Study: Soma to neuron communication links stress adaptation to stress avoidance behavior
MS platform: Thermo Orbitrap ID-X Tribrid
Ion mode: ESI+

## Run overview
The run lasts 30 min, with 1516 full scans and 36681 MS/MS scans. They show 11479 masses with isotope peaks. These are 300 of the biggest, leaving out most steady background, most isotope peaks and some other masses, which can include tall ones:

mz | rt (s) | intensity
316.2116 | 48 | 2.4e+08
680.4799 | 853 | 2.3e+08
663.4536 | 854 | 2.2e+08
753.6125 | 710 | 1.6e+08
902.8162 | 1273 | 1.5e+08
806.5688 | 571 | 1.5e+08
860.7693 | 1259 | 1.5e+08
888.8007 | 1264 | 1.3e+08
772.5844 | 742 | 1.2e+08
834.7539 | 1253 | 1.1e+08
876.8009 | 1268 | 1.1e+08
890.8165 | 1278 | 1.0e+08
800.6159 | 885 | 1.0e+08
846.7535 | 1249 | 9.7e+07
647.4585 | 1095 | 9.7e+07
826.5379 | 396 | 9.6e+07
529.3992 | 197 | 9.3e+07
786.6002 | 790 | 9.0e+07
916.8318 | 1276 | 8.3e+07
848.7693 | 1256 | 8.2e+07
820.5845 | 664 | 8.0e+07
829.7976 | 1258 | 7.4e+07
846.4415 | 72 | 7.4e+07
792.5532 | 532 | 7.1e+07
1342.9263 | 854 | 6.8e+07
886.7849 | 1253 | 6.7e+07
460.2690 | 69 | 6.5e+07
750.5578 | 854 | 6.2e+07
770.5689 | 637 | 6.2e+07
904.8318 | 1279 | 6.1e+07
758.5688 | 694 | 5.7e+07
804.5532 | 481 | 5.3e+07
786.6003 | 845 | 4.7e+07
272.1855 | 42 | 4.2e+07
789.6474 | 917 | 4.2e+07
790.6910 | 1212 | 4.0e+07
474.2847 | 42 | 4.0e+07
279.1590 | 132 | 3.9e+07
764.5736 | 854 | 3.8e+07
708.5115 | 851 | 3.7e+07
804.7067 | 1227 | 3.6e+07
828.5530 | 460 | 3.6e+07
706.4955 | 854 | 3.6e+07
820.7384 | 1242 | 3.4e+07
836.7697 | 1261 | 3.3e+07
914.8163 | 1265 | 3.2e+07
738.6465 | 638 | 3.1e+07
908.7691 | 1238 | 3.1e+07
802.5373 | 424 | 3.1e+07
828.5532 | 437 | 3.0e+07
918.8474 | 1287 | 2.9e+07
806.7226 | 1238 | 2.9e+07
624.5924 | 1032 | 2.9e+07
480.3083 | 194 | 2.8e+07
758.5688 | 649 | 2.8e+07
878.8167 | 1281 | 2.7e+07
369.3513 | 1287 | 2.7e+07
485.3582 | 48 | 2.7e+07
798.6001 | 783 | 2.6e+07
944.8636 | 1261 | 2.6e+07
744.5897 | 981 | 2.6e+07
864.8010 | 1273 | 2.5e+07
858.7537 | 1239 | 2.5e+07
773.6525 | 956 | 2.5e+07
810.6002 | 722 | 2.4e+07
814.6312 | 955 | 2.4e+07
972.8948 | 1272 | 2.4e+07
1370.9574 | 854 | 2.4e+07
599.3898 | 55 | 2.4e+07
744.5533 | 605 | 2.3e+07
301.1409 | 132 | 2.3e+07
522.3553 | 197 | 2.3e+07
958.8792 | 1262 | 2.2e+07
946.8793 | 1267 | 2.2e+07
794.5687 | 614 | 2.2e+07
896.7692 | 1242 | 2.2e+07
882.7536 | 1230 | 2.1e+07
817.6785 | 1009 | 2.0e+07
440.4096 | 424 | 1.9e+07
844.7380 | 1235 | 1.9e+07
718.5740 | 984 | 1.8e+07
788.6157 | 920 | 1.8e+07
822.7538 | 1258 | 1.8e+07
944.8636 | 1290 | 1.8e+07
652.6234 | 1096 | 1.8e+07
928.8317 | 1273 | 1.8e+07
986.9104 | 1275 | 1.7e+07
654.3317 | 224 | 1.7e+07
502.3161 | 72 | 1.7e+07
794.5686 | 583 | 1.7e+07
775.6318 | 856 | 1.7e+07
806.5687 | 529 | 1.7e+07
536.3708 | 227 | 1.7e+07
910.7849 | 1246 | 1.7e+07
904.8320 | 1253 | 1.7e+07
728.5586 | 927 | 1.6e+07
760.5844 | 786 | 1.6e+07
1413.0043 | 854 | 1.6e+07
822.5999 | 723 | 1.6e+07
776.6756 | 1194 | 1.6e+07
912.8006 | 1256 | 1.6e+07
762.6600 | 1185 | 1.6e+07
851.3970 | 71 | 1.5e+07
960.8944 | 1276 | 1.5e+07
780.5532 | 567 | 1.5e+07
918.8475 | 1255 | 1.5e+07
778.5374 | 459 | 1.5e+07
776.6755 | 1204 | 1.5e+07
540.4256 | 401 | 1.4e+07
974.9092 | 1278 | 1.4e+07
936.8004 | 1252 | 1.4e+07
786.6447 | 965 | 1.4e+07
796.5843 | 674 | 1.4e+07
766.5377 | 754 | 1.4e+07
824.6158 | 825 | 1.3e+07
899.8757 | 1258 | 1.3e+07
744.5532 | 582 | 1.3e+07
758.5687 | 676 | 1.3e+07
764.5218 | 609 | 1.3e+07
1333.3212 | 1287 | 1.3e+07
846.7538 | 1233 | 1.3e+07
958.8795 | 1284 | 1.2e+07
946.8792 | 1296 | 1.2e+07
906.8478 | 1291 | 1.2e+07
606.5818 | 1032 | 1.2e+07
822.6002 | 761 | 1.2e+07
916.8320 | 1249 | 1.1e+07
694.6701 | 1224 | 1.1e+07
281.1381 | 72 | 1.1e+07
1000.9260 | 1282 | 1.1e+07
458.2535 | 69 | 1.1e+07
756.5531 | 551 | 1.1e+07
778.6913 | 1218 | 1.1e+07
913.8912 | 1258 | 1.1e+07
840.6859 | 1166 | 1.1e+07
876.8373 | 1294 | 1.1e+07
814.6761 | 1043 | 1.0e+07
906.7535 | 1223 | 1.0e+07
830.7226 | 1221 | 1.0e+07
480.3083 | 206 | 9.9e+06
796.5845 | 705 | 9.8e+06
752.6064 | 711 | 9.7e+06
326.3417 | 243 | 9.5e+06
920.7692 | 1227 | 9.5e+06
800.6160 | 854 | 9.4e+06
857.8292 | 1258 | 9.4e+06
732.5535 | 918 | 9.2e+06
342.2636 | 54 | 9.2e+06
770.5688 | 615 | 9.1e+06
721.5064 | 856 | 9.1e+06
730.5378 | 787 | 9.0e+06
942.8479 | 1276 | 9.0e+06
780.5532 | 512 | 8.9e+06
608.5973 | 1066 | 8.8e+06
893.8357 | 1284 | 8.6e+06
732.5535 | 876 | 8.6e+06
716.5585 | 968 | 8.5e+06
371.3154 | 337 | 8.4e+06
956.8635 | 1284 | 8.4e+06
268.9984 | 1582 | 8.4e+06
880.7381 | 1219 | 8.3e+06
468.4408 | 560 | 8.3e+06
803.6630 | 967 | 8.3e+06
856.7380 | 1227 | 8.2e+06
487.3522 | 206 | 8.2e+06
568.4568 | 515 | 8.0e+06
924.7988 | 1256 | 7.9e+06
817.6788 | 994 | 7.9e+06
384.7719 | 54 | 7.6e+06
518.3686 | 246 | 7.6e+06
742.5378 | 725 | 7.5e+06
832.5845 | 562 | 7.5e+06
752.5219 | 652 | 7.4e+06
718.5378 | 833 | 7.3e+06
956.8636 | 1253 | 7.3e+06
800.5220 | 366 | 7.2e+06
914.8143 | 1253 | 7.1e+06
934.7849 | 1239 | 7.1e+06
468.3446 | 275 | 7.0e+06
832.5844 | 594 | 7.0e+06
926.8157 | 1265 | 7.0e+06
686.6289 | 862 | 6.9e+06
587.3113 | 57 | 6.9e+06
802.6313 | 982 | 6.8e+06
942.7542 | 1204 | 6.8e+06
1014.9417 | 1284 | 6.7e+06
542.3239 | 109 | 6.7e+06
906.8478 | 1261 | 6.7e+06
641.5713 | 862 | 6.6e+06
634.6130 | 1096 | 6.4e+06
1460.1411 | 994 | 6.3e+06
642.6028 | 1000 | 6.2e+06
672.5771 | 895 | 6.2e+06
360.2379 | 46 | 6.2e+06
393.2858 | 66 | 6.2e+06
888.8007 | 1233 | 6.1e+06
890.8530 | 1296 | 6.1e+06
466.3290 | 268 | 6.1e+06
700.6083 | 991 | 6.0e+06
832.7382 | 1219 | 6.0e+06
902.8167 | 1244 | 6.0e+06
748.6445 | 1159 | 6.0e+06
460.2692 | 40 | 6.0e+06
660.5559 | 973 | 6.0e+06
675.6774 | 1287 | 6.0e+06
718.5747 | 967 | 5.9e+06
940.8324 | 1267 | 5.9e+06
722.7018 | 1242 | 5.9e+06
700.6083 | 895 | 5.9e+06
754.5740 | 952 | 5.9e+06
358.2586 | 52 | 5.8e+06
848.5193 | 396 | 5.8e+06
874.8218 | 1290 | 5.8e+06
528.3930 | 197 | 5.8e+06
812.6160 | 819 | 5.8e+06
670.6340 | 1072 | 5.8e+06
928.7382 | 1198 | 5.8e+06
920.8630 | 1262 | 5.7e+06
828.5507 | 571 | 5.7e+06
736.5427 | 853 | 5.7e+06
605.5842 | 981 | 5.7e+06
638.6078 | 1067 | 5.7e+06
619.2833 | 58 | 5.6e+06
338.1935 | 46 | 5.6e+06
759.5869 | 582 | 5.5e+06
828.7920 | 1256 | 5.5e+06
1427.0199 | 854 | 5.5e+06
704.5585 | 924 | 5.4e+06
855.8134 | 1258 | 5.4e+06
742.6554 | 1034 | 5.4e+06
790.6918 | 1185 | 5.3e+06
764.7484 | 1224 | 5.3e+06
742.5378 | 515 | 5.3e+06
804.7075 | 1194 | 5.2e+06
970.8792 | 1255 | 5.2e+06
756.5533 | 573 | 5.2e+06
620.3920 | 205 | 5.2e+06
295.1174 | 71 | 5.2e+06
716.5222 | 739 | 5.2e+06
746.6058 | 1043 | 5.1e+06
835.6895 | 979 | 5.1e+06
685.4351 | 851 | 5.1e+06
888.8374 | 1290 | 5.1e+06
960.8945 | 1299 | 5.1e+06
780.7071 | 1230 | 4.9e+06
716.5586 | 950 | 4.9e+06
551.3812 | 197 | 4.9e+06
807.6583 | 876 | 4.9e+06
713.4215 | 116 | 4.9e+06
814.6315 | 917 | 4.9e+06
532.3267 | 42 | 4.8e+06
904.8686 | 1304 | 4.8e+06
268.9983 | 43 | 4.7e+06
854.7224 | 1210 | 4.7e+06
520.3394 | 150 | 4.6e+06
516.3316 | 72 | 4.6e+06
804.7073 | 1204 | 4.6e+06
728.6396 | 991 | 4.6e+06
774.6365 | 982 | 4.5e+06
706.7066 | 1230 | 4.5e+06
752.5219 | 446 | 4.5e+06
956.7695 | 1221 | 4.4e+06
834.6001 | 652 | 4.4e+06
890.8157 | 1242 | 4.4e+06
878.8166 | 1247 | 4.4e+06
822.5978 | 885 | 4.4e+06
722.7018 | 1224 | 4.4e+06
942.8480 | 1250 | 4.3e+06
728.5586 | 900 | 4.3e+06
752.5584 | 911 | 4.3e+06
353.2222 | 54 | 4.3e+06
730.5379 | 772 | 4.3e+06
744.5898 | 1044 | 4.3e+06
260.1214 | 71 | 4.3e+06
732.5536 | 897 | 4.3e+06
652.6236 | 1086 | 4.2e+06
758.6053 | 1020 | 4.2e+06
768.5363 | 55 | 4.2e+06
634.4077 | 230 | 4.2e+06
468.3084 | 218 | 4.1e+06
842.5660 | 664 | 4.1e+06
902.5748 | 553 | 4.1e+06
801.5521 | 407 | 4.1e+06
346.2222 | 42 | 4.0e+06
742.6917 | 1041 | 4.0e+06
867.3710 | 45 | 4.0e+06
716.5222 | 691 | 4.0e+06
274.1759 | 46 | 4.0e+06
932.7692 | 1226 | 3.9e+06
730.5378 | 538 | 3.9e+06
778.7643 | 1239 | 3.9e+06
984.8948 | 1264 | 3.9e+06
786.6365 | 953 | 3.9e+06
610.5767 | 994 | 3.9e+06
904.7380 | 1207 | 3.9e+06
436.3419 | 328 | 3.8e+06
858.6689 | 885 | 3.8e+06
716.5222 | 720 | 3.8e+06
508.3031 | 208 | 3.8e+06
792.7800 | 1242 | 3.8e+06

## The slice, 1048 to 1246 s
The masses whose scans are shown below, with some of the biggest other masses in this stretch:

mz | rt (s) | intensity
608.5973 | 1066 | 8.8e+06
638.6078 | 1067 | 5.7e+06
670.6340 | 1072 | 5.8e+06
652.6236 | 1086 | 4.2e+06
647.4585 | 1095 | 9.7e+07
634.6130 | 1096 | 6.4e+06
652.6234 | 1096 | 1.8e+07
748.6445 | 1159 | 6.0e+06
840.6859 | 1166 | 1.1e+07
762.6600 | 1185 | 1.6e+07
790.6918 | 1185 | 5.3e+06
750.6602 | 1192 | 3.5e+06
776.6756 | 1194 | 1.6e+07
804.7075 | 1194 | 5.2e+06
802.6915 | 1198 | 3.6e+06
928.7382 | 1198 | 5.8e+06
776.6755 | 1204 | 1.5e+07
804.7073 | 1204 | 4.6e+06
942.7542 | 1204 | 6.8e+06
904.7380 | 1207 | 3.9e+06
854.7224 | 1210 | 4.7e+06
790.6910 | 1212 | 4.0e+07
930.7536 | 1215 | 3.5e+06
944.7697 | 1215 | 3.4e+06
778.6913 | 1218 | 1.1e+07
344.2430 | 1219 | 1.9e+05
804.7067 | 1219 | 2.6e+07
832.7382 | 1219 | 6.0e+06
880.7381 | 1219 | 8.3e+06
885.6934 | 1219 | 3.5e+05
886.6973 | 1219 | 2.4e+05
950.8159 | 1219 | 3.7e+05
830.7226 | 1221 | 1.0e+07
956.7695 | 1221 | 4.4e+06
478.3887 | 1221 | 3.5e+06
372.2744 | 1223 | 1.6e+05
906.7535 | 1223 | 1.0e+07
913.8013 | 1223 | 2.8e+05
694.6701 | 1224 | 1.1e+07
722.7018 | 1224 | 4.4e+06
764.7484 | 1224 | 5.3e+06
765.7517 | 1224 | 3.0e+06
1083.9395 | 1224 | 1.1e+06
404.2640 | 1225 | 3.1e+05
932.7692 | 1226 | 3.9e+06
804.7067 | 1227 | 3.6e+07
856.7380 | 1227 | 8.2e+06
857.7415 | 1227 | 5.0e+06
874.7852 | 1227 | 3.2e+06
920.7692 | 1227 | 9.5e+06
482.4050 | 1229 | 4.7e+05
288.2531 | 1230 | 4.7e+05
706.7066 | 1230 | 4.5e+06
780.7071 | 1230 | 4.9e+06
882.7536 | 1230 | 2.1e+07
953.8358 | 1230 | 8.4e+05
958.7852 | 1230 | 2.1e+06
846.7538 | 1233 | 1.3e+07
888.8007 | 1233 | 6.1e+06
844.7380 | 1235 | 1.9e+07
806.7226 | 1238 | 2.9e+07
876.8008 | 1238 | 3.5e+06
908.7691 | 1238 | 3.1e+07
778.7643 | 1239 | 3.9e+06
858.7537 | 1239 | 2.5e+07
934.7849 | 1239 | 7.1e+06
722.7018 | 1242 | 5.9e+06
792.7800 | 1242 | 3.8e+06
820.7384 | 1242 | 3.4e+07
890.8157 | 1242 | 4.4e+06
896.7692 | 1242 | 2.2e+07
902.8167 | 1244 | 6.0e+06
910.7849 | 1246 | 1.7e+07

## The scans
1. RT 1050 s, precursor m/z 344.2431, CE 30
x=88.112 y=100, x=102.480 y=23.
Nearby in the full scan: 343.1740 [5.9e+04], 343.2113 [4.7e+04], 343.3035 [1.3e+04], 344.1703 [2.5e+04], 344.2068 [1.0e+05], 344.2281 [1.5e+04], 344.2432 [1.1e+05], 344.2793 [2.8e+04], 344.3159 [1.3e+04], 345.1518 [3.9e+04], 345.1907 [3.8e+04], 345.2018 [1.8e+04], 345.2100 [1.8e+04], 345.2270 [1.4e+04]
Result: Tentative composition C18H34NO5+. This scan alone may not settle the call. Confidence 0.90. The spectrum may be mixed.
Peak formulas, by exact mass: 88.112 = C5H14N+

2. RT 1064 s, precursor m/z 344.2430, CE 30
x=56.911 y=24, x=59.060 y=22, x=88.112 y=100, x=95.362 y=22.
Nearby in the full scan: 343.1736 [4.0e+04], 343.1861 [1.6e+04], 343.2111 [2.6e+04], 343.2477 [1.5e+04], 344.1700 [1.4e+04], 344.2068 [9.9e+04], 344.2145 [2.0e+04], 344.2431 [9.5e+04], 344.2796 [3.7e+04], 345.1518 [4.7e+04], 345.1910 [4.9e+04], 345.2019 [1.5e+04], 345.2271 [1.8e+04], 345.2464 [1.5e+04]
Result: Tentative composition C18H34NO5+. Confidence 0.54. The spectrum may be mixed.
Peak formulas, by exact mass: 88.112 = C5H14N+

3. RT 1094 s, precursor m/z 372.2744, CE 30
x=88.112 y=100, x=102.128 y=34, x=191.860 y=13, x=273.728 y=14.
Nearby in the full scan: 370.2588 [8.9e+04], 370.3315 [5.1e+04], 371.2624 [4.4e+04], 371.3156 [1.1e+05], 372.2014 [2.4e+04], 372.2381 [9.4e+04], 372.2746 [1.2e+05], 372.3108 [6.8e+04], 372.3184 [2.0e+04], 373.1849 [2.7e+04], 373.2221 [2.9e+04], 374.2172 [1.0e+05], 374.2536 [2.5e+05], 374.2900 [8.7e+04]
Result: Tentative composition C20H38NO5+. Confidence 0.89. The spectrum may be mixed.
Candidates for C20H34O5 [M+NH4]+, with the chance of each: PGD1, CCCCCC(O)C=CC1C(=O)CC(O)C1CCCCCCC(=O)O (0.26); alprostadil, CCCCCC(O)C=CC1C(O)CC(=O)C1CCCCCCC(=O)O (0.03); not listed (0.71)
Peak formulas, by exact mass: 102.128 = C6H16N+; 88.112 = C5H14N+

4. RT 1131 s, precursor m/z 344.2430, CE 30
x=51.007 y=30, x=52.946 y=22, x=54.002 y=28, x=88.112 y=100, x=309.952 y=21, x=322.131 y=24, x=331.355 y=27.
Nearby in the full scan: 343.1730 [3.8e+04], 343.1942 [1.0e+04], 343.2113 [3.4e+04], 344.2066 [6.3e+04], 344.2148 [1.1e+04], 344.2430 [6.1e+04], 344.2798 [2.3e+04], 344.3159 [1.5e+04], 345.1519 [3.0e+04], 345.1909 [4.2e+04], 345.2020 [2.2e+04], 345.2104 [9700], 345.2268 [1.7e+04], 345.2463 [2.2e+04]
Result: Tentative composition C18H34NO5+. Confidence 0.64. The spectrum may be mixed.
Peak formulas, by exact mass: 88.112 = C5H14N+

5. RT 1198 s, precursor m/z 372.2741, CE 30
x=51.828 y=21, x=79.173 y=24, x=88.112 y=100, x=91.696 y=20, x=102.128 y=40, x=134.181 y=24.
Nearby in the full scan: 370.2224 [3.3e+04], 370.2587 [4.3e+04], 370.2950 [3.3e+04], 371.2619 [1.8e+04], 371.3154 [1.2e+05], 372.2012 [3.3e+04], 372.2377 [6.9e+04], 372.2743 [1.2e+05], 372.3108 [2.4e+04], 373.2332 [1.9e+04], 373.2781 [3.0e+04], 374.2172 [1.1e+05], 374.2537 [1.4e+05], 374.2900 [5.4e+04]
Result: Tentative composition C20H38NO5+. Confidence 0.62. The spectrum may be mixed.
Peak formulas, by exact mass: 102.128 = C6H16N+; 88.112 = C5H14N+

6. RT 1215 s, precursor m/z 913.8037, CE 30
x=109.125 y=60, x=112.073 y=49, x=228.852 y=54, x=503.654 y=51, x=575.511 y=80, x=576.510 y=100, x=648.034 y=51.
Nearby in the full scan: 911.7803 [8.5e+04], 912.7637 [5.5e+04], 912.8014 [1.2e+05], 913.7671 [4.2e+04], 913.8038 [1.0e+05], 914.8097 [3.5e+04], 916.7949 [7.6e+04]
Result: Tentative composition C58H106NO6+. The selected precursor is its M+1 isotope peak.

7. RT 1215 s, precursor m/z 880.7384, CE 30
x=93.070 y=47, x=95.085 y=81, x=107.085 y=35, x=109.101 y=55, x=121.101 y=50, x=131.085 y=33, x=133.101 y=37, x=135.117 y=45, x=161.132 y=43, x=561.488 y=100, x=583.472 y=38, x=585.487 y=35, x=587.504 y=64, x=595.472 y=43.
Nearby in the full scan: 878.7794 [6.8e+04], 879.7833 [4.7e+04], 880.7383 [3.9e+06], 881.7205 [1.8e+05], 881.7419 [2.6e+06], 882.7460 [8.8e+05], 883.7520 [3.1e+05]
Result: The ion is C56H98NO6+. Confidence 1.00. Class: Glycerolipids.
Peak formulas, by exact mass: 595.472 = C39H63O4+; 587.504 = C41H65NO+•; 585.487 = C38H65O4+; 583.472 = C38H63O4+; 561.488 = C36H65O4+; 161.132 = C12H17+; 135.117 = C10H15+; 133.101 = C10H13+; 131.085 = C10H11+; 121.101 = C9H13+; 109.101 = C8H13+; 107.085 = C8H11+; 95.085 = C7H11+; 93.070 = C7H9+

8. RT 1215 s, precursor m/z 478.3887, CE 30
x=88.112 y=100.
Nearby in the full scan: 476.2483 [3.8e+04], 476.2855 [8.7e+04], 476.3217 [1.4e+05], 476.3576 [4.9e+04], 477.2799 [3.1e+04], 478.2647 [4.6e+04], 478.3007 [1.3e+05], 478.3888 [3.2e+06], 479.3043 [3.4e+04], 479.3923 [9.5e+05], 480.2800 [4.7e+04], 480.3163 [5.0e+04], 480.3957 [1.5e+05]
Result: The ion is C29H52NO4+. Confidence 0.91. Class: Steroids and steroid derivatives.
Peak formulas, by exact mass: 88.112 = C5H14N+

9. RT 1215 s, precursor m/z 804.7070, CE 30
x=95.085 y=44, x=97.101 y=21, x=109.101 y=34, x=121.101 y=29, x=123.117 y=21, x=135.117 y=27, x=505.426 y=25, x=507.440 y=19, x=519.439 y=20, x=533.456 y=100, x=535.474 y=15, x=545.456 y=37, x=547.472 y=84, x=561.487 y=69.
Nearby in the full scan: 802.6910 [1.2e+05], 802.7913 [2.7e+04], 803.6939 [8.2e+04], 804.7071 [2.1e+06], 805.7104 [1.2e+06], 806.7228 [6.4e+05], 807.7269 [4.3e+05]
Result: Lipid: TG 47:3 (C50H90O6, [M+NH4]+). Only the total of carbons and double bonds is known.
Peak formulas, by exact mass: 561.487 = C36H65O4+; 547.472 = C35H63O4+; 545.456 = C35H61O4+; 533.456 = C34H61O4+; 519.439 = C33H59O4+; 507.440 = C32H59O4+; 135.117 = C10H15+; 123.117 = C9H15+; 121.101 = C9H13+; 109.101 = C8H13+; 97.101 = C7H13+; 95.085 = C7H11+

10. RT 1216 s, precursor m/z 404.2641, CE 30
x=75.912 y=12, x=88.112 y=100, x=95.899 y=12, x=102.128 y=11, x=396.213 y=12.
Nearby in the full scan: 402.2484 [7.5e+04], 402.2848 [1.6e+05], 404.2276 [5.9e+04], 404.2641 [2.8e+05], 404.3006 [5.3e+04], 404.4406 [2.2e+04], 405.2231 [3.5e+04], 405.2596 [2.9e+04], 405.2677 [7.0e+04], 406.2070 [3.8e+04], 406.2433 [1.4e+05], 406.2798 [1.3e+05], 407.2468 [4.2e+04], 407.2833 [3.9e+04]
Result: Tentative composition C20H38NO7+. This scan alone may not settle the call. Confidence 0.86.
Peak formulas, by exact mass: 102.128 = C6H16N+; 88.112 = C5H14N+

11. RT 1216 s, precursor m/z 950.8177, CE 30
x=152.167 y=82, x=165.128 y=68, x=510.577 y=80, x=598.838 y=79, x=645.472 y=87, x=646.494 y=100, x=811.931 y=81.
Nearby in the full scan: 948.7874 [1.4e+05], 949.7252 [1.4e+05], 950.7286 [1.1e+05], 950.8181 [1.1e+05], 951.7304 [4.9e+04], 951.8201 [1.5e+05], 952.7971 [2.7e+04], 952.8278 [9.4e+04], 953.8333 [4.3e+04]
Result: Tentative composition C61H108NO6+. This scan alone may not settle the call. The spectrum may be mixed.

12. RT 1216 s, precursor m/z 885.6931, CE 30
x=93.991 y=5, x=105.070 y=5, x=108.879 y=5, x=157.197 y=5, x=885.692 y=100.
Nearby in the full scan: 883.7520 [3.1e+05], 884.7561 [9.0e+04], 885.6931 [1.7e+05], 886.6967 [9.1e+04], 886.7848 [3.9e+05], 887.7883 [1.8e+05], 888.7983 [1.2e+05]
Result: The ion is C56H94NaO6+. This scan alone may not settle the call.

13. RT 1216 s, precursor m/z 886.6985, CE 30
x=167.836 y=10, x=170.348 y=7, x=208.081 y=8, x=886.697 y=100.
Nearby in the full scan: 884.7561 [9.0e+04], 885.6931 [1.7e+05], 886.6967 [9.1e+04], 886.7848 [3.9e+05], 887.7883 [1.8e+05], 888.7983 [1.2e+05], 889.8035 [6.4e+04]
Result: Tentative composition C56H94NaO6+. The selected precursor is its M+1 isotope peak. The spectrum may be mixed.

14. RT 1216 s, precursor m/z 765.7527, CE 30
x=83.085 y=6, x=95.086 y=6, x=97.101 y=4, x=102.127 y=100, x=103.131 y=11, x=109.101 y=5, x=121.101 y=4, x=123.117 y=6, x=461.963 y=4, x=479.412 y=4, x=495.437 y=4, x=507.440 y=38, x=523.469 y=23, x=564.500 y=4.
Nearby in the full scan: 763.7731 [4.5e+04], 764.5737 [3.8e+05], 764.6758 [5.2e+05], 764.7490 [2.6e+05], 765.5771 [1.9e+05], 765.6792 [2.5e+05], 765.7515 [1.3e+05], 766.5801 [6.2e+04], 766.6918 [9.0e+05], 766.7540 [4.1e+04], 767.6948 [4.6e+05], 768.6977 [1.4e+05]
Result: Small ions: 123.117 C9H15+, 109.101 C8H13+, 102.127 C6H16N+, 95.086 C7H11+, 83.085 C6H11+. No formula scored well. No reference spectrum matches. The spectrum may be mixed.

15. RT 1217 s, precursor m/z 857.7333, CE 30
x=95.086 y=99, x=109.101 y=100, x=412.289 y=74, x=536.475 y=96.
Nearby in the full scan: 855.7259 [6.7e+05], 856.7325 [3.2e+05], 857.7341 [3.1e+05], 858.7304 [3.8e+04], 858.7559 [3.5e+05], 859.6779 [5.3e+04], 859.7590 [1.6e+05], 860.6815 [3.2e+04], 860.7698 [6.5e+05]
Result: The ion is C53H97N2O6+. Another ion of the same compound would help confirm this. Confidence 0.91.
Peak formulas, by exact mass: 109.101 = C8H13+; 95.086 = C7H11+

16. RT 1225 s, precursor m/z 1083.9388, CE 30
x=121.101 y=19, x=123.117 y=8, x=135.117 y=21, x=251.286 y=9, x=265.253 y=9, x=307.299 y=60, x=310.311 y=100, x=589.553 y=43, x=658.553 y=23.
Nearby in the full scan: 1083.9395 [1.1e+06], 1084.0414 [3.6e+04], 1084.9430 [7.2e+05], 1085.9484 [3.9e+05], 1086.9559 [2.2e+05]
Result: Small ions: 135.117 C10H15+, 121.101 C9H13+. No formula scored well. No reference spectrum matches.

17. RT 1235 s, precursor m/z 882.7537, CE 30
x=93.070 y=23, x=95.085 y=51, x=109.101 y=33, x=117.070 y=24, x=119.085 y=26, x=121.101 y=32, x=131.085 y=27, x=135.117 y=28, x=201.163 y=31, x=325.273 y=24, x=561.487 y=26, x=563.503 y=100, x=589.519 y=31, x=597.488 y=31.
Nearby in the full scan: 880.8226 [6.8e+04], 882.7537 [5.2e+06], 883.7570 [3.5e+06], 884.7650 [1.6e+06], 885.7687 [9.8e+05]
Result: Level 3: TG 53:6 | C56H96O6 | [M+NH4]+. Sum composition; the individual chains are not resolved.
Peak formulas, by exact mass: 597.488 = C39H65O4+; 589.519 = C38H69O4+; 563.503 = C36H67O4+; 561.487 = C36H65O4+; 325.273 = C20H37O3+; 201.163 = C15H21+; 135.117 = C10H15+; 131.085 = C10H11+; 121.101 = C9H13+; 119.085 = C9H11+; 117.070 = C9H9+; 109.101 = C8H13+; 95.085 = C7H11+; 93.070 = C7H9+

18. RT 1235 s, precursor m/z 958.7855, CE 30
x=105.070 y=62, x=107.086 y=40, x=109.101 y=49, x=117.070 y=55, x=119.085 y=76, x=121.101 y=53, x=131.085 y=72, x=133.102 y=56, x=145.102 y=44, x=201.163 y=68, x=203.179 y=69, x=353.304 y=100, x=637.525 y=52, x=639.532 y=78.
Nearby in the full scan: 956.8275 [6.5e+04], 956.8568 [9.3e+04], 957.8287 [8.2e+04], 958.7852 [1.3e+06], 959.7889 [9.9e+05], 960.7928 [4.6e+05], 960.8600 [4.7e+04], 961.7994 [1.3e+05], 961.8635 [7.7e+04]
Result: The ion is C62H104NO6+. Confidence 1.00.
Peak formulas, by exact mass: 637.525 = C38H71NO6+•; 353.304 = C22H41O3+; 203.179 = C15H23+; 201.163 = C15H21+; 145.102 = C11H13+; 133.102 = C10H13+; 131.085 = C10H11+; 121.101 = C9H13+; 119.085 = C9H11+; 117.070 = C9H9+; 109.101 = C8H13+; 107.086 = C8H11+; 105.070 = C8H9+

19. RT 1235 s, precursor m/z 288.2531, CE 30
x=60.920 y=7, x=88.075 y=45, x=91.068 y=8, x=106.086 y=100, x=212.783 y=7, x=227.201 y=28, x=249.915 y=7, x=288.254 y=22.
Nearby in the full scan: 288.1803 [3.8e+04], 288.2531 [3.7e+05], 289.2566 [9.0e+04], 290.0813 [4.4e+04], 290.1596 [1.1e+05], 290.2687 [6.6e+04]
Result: Lauryl diethanolamide, CCCCCCCCCCCC(=O)N(CCO)CCO or a close isomer (C16H33NO3, [M+H]+). Confidence 0.98. Class: Fatty Acyls.
Candidates for C16H33NO3 [M+H]+, with the chance of each: Lauryl diethanolamide, CCCCCCCCCCCC(=O)N(CCO)CCO (0.16); not listed (0.84)
Peak formulas, by exact mass: 288.254 = C16H34NO3+ precursor; 227.201 = C14H27O2+ (C2H7NO lost); 106.086 = C4H12NO2+; 88.075 = C4H10NO+

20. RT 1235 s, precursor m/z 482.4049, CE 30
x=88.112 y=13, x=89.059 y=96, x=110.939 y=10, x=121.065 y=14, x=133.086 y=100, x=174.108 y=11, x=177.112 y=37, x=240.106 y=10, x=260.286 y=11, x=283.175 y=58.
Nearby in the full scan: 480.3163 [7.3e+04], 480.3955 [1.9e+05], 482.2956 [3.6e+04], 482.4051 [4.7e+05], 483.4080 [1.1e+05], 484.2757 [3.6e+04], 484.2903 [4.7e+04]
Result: C25H56NO7+; most likely C25H52O7 as [M+NH4]+. No structure assigned. Confidence 0.92. Class: Organooxygen compounds.
Candidates for C25H52O7 [M+NH4]+, with the chance of each: CCCCCCCCCCCCCOCCOCCOCCOCCOCCOCCO (0.28); CCCCCCCCCCCC(C)OCCOCCOCCOCCOCCOCCO (in silico) (0.06); not listed (0.66)
Peak formulas, by exact mass: 283.175 = C12H27O7+; 121.065 = C8H9O+

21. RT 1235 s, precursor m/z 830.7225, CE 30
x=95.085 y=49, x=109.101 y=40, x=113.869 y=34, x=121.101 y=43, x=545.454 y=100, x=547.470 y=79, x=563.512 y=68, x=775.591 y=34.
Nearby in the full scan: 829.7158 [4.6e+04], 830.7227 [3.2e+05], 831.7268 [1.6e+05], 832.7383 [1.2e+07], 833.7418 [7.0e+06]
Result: C52H96NO6+; most likely C52H92O6 as [M+NH4]+. No structure assigned. Confidence 0.95. Class: Glycerolipids.
Peak formulas, by exact mass: 547.470 = C35H63O4+; 545.454 = C35H61O4+; 121.101 = C9H13+; 109.101 = C8H13+; 95.085 = C7H11+

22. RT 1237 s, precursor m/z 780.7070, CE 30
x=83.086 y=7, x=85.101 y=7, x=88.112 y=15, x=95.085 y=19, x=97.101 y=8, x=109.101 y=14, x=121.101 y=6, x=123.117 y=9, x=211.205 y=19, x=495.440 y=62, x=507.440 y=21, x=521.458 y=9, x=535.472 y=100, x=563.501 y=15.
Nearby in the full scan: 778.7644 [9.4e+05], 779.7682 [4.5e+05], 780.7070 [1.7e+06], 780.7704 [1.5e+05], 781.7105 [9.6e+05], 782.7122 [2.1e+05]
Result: The ion is C48H94NO6+. Confidence 1.00. Class: Glycerolipids.
Peak formulas, by exact mass: 563.501 = C36H67O4+; 535.472 = C34H63O4+; 507.440 = C32H59O4+; 495.440 = C31H59O4+; 211.205 = C14H27O+; 123.117 = C9H15+; 121.101 = C9H13+; 109.101 = C8H13+; 97.101 = C7H13+; 95.085 = C7H11+; 85.101 = C6H13+; 83.086 = C6H11+

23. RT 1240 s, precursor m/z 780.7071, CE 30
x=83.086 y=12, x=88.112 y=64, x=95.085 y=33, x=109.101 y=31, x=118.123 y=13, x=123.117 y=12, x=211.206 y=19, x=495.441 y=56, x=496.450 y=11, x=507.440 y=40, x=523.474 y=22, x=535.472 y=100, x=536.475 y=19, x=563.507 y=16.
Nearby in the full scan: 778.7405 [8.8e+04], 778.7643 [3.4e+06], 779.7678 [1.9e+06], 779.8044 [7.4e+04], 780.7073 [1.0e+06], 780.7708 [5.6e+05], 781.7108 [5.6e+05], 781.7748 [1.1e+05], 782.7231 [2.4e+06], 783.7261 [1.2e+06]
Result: The ion is C48H94NO6+. Confidence 1.00. Class: Glycerolipids.
Peak formulas, by exact mass: 535.472 = C34H63O4+; 507.440 = C32H59O4+; 495.441 = C31H59O4+; 123.117 = C9H15+; 109.101 = C8H13+; 95.085 = C7H11+; 83.086 = C6H11+

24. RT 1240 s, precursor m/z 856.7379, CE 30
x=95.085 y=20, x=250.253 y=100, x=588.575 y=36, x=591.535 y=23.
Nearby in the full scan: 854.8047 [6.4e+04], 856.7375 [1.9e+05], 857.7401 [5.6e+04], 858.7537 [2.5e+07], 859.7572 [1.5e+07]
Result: Tentative composition C54H98NO6+. Confidence 0.54.
Peak formulas, by exact mass: 591.535 = C38H71O4+; 250.253 = C17H32N+; 95.085 = C7H11+

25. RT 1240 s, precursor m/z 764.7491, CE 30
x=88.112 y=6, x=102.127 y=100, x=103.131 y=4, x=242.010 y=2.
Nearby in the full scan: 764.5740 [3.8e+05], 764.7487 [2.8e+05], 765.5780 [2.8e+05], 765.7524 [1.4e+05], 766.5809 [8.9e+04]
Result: Tentative composition C49H98NO4+. This scan alone may not settle the call. Confidence 0.70. The spectrum may be mixed.

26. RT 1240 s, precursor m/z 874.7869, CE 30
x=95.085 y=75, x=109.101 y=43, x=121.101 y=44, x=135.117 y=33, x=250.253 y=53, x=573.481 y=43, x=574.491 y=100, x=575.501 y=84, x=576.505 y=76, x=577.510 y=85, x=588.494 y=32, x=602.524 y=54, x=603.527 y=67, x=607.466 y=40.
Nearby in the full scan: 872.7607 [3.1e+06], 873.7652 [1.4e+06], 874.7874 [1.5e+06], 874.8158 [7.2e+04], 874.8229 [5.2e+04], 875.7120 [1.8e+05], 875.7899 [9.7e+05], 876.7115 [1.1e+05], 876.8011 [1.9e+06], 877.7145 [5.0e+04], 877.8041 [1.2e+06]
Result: The ion is C55H104NO6+.

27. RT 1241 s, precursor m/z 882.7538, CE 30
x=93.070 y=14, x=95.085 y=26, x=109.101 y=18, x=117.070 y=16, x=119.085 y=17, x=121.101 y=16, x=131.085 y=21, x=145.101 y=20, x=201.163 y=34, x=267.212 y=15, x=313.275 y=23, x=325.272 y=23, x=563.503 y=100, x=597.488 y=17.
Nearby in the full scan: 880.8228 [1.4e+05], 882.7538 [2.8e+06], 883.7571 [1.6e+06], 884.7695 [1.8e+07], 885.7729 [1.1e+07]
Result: Tentative composition C56H100NO6+.
Peak formulas, by exact mass: 597.488 = C39H65O4+; 563.503 = C36H67O4+; 325.272 = C20H37O3+; 201.163 = C15H21+; 145.101 = C11H13+; 131.085 = C10H11+; 121.101 = C9H13+; 119.085 = C9H11+; 117.070 = C9H9+; 109.101 = C8H13+; 95.085 = C7H11+; 93.070 = C7H9+

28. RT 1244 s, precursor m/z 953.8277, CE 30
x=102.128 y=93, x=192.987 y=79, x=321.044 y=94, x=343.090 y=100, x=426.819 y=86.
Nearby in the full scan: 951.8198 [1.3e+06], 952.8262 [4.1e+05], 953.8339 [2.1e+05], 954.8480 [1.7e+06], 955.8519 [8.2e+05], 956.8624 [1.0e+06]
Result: The ion is C60H109N2O6+. Another ion of the same compound would help confirm this.

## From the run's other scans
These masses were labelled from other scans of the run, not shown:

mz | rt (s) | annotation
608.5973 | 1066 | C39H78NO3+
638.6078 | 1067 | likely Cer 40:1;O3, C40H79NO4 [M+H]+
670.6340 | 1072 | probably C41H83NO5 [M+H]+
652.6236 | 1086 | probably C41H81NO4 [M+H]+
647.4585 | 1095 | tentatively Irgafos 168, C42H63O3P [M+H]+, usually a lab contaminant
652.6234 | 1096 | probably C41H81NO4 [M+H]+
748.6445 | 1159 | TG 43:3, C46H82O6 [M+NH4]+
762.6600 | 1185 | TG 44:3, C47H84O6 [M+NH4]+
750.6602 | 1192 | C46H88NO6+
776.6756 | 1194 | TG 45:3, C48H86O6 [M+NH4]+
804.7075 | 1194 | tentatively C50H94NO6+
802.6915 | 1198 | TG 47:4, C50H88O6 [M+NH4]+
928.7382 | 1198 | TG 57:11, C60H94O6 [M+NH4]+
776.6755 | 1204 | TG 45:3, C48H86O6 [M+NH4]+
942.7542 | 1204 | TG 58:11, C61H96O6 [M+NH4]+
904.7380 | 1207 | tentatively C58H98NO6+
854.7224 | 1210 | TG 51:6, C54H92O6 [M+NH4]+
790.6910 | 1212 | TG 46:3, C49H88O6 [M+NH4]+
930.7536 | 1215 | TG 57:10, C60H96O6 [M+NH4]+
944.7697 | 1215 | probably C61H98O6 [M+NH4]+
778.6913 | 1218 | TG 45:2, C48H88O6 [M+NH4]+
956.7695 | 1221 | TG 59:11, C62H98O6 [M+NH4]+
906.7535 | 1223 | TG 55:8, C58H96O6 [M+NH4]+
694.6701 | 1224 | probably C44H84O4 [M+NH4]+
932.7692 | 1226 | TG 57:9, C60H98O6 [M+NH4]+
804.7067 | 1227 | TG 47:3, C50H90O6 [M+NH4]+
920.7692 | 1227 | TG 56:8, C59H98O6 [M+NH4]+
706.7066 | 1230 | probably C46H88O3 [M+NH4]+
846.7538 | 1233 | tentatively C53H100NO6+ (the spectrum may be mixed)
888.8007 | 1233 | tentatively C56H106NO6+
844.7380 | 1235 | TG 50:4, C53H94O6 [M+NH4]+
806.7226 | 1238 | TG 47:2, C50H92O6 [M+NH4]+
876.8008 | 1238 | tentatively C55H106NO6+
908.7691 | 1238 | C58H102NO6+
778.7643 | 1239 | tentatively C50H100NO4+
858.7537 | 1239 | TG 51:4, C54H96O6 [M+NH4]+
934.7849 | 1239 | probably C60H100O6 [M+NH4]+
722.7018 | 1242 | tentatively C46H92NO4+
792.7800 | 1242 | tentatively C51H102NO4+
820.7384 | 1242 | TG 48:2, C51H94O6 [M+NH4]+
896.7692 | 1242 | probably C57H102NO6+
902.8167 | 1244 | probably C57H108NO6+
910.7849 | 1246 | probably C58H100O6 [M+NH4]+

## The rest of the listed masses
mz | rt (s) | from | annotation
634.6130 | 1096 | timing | probably [M+H-H2O]+ of the molecule that gives 652.6234 (C41H81NO4)
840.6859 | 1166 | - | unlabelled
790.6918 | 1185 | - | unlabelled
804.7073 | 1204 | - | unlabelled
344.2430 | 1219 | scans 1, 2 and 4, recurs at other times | tentatively C18H34NO5+ (the spectrum may be mixed) (perhaps background, or a peak's tail)
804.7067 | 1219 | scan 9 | TG 47:3, C50H90O6 [M+NH4]+
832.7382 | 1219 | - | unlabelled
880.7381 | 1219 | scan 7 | C56H98NO6+
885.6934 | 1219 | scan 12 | probably C56H94NaO6+
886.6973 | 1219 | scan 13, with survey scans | probably an isotope peak of 885.6934
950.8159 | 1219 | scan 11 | tentatively C61H108NO6+ (the spectrum may be mixed)
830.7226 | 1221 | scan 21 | probably C52H92O6 [M+NH4]+
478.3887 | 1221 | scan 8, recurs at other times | C29H52NO4+ (perhaps background, or a peak's tail)
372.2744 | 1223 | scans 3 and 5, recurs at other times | tentatively C20H38NO5+ (the spectrum may be mixed) (perhaps background, or a peak's tail)
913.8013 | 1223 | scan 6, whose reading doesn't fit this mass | unlabelled
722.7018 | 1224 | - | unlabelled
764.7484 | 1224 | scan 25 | tentatively C49H98NO4+ (the spectrum may be mixed)
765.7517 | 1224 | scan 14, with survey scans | probably an isotope peak of 764.7484
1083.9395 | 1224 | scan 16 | unlabelled
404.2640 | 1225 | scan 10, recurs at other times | tentatively C20H38NO7+ (perhaps background, or a peak's tail)
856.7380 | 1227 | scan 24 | tentatively C54H98NO6+
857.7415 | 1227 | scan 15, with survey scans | probably an isotope peak of 856.7380, and not the ion that its scan alone suggests
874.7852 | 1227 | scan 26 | probably C55H104NO6+
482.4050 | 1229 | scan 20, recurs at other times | probably C25H52O7 [M+NH4]+ (perhaps background, or a peak's tail)
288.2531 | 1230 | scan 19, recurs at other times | Lauryl diethanolamide or an isomer, C16H33NO3 [M+H]+, usually a lab contaminant (perhaps background, or a peak's tail)
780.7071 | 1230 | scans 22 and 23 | C48H94NO6+
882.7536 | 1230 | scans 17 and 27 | TG 53:6, C56H96O6 [M+NH4]+
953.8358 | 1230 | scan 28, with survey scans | probably an isotope peak of 952.8324, and not the ion that its scan alone suggests
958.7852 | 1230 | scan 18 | C62H104NO6+
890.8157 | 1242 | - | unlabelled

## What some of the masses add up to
- At 1096 s, 2 masses probably come from one molecule, C41H81NO4: 652.6234 [M+H]+ and 634.6130 [M+H-H2O]+.